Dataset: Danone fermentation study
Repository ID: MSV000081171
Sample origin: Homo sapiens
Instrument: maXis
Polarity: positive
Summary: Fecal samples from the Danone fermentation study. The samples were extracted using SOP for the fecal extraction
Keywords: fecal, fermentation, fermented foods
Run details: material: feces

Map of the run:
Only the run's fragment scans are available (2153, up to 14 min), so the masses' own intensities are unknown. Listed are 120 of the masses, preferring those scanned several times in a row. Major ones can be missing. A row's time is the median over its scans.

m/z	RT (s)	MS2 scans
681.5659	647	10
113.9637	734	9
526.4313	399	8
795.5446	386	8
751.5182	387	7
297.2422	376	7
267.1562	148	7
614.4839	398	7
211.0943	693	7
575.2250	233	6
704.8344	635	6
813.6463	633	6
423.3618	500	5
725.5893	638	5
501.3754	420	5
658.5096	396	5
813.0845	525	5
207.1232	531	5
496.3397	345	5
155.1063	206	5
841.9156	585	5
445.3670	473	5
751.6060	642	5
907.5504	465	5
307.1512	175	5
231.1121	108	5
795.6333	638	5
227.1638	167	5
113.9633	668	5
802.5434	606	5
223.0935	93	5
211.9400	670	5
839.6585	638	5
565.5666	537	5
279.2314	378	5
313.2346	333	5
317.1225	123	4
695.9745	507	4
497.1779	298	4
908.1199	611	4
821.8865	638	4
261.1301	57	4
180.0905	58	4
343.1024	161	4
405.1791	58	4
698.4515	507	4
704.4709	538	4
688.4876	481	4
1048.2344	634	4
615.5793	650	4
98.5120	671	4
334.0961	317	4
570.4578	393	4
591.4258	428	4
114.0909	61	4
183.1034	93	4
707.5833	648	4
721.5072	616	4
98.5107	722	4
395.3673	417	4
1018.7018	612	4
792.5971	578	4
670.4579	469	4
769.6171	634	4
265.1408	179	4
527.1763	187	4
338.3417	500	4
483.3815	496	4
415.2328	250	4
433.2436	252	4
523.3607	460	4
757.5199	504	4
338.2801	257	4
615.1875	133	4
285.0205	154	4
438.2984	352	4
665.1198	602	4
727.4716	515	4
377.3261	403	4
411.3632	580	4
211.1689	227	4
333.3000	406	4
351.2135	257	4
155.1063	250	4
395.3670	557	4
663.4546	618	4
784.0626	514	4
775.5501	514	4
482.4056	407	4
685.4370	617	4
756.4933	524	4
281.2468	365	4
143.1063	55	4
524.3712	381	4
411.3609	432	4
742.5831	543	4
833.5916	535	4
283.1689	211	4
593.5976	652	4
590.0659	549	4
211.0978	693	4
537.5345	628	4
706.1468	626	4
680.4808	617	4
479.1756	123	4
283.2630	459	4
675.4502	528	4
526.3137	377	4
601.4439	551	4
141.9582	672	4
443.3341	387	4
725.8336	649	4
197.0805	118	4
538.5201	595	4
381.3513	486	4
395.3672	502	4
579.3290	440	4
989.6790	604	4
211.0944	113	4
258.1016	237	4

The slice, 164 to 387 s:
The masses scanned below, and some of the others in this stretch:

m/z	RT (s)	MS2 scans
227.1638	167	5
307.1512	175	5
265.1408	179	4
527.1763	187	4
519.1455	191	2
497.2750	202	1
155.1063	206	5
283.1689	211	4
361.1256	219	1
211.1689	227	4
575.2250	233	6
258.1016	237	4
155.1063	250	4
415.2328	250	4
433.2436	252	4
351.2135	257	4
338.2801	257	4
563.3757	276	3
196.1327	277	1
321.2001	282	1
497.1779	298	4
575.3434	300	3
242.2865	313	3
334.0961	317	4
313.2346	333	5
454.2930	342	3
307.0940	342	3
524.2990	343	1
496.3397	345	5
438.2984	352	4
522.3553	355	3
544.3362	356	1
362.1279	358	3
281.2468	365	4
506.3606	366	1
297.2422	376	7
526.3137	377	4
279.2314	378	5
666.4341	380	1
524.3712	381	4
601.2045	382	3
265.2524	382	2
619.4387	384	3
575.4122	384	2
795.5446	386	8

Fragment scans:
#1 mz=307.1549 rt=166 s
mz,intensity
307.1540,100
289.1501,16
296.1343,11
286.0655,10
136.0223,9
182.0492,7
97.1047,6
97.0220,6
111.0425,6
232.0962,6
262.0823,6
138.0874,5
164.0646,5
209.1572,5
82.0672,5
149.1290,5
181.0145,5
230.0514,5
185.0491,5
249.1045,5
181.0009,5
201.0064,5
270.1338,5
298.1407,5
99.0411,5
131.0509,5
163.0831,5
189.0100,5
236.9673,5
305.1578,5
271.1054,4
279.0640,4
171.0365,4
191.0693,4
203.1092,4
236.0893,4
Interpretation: Tentative composition C17H23O5+. This scan alone may not settle the call.

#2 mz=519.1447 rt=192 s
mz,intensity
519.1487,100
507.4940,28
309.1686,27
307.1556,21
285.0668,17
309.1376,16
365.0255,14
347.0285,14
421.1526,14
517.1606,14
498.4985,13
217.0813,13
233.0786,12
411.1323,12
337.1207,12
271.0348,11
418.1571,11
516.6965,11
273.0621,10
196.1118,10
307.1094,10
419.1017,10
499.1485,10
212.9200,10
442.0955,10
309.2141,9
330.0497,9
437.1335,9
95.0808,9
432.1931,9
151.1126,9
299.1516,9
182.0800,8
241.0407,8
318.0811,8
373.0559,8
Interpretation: Tentative composition C23H28NaO12+. This ion alone may not settle the call.

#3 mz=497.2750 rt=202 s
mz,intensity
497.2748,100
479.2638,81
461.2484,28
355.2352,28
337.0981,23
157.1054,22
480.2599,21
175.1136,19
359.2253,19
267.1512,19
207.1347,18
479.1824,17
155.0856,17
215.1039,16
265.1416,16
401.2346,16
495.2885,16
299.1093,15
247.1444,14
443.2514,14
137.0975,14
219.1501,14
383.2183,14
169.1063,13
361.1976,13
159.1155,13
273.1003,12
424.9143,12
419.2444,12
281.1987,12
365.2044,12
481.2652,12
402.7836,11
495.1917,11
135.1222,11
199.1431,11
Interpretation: Precursor loses H2O to 479.2638. Small ions: 159.1155 C12H15+, 155.0856 C12H11+.

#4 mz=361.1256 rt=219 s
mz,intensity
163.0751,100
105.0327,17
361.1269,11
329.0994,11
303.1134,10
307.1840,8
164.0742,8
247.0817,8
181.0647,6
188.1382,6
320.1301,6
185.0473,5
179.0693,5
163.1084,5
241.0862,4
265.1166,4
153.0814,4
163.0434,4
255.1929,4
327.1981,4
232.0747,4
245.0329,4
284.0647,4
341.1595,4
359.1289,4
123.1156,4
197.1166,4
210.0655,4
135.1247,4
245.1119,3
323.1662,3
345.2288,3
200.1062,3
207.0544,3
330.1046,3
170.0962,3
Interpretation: Tentative composition C19H21O7+. This scan alone may not settle the call. Confidence 0.88.
Peak assignments: 105.0327: C7H5O+; 163.0751: C10H11O2+ (loss of C9H10O5); 179.0693: C10H11O3+ (loss of C9H10O4); 181.0647: C13H9O+ (loss of C6H12O6); 241.0862: C15H13O3+ (loss of C4H8O4); 247.0817: C10H15O7+ (loss of C9H6); 329.0994: C18H17O6+ (loss of CH4O); 361.1269: precursor

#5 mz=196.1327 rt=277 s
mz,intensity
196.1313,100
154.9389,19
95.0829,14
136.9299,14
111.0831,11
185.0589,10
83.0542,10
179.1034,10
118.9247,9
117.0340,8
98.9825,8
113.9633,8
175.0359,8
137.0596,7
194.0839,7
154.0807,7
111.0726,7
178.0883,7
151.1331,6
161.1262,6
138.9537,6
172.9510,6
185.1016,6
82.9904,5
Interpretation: Tentative composition C11H18NO2+.

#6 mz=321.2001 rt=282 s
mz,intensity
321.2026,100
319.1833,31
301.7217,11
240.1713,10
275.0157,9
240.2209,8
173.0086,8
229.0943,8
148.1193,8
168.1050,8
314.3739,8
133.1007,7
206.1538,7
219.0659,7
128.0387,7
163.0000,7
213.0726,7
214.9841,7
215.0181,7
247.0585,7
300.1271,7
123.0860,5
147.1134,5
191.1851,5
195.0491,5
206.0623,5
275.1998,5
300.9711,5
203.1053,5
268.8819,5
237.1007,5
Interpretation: Small ions: 133.1007 C10H13+.

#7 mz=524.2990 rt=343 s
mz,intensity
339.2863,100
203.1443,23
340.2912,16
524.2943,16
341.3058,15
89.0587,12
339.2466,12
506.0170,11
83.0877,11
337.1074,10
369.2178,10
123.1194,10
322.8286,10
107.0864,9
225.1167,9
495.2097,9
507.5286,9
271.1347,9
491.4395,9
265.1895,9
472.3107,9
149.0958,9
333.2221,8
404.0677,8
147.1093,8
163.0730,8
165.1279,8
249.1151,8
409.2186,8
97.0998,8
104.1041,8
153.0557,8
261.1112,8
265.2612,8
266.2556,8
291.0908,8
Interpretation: Ion formula C24H47NO9P+; adduct and structure open. This scan alone may not settle the call.

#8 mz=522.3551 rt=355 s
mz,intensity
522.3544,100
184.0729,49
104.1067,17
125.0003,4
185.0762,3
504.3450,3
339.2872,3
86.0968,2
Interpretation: [M+H]+ of LPC 18:1, C26H52NO7P (rule-based lipid annotation).
Peak assignments: 86.0968: C5H12N+; 104.1067: C5H14NO+; 125.0003: C2H6O4P+; 184.0729: C5H15NO4P+; 339.2872: C21H39O3+ (loss of C5H14NO4P); 504.3450: C26H51NO6P+ (loss of H2O); 522.3544: precursor

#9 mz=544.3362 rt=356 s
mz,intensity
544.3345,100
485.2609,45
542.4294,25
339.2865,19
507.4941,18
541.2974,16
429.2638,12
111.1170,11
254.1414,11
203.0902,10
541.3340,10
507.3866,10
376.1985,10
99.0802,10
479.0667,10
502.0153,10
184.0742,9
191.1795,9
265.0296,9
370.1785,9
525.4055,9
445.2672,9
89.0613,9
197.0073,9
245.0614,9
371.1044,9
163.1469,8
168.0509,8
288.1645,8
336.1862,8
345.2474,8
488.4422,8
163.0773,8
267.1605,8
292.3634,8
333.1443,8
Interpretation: Comes out with scan 8, and together they fit one molecule, C26H52NO7P, as [M+H]+ there and [M+Na]+ here. The ion is then C26H52NNaO7P+.

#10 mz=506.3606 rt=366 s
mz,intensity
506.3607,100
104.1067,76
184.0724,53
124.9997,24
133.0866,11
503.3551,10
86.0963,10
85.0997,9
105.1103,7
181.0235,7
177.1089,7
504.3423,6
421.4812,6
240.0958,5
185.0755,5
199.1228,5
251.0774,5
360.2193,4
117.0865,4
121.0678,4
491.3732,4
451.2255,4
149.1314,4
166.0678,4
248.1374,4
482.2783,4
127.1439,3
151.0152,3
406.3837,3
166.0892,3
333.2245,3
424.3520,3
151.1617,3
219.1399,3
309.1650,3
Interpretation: Small ions: 104.1067 C5H14NO+, 86.0963 C5H12N+. Possible markers: 104.1067 (choline). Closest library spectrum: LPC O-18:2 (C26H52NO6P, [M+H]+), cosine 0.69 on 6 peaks; too weak to name it.

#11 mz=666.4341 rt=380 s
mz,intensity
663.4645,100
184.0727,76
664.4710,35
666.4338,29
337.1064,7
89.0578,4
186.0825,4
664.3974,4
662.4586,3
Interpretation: Ion formula C33H65NO10P+; adduct and structure open. This scan alone may not settle the call. Some main peaks are unassigned, so the spectrum may be mixed.

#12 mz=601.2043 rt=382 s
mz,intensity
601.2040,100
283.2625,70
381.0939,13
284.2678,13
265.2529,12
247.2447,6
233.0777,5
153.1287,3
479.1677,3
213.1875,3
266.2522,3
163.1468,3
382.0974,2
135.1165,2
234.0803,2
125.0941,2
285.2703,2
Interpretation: Tentative composition C32H34NaO10+. This scan alone may not settle the call.

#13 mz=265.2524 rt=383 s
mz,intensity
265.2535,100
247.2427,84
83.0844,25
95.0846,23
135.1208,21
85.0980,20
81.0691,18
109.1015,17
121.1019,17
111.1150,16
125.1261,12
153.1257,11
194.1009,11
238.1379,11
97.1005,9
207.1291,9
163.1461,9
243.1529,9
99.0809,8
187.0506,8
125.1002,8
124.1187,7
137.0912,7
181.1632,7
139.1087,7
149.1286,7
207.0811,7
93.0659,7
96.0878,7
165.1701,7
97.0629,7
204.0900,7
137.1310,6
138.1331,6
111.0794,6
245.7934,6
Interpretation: Ion C18H33O+, likely [M+H-H2O]+ of C18H34O2; structure open. Confidence 0.79.
Peak assignments: 81.0691: C6H9+ (loss of C12H24O); 83.0844: C6H11+ (loss of C12H22O); 95.0846: C7H11+ (loss of C11H22O); 97.1005: C7H13+ (loss of C11H20O); 99.0809: C6H11O+ (loss of C12H22); 109.1015: C8H13+ (loss of C10H20O); 111.0794: C7H11O+ (loss of C11H22); 247.2427: C18H31+ (loss of H2O); 265.2535: precursor

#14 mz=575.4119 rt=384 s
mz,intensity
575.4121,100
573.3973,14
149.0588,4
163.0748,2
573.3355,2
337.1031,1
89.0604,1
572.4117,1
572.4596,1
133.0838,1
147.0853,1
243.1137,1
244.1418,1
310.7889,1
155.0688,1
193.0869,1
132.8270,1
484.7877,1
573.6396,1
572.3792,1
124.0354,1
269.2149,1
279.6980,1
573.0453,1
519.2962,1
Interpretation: Ion formula C29H60NaO9+; adduct and structure open. This ion alone may not settle the call.

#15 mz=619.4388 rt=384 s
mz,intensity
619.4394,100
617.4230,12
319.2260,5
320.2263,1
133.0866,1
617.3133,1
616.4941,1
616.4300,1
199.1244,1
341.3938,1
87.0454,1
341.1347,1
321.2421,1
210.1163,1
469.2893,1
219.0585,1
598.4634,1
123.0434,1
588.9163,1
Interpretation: Tentative composition C31H64NaO10+. This ion alone may not settle the call.

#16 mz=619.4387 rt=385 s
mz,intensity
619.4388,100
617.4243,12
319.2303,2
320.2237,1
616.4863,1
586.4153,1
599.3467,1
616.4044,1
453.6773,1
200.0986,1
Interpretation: Tentative composition C31H64NaO10+. This ion alone may not settle the call.

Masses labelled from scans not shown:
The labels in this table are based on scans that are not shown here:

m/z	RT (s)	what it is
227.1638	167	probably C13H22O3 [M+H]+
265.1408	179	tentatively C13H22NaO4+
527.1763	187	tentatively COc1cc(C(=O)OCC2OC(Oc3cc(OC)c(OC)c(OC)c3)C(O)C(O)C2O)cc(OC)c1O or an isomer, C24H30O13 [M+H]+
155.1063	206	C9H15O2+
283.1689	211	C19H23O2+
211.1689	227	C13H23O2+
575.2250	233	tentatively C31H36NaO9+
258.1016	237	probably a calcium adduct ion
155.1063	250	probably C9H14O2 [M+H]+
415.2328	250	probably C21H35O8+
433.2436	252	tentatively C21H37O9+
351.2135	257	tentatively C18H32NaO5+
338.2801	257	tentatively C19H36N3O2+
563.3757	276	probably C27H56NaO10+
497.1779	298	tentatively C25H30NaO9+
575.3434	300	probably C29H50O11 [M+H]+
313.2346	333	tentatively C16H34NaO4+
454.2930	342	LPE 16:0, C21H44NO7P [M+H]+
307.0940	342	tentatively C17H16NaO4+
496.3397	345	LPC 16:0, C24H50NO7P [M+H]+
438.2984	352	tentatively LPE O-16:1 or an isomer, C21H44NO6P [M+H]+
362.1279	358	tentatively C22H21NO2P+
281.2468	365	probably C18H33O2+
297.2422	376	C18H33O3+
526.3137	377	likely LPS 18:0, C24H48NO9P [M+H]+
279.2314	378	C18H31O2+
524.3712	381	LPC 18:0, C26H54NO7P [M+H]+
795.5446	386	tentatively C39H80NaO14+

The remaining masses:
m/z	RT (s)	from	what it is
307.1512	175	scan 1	tentatively C17H23O5+
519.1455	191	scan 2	tentatively C23H28NaO12+
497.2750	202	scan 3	unknown
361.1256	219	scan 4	tentatively C19H21O7+
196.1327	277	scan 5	tentatively C11H18NO2+
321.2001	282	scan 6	unknown
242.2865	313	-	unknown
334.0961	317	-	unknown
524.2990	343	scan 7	probably C24H47NO9P+
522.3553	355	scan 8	LPC 18:1, C26H52NO7P [M+H]+
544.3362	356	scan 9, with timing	probably [M+Na]+ of the molecule that gives 522.3553 (LPC 18:1)
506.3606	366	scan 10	unknown
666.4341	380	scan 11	probably C33H65NO10P+ (the spectrum may be mixed)
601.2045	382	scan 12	tentatively C32H34NaO10+
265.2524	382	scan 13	probably C18H34O2 [M+H-H2O]+
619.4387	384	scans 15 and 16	tentatively C31H64NaO10+
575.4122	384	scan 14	probably C29H60NaO9+

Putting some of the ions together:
- At 355 s, 2 masses probably come from one molecule, LPC 18:1 (C26H52NO7P): 522.3553 [M+H]+ and 544.3362 [M+Na]+.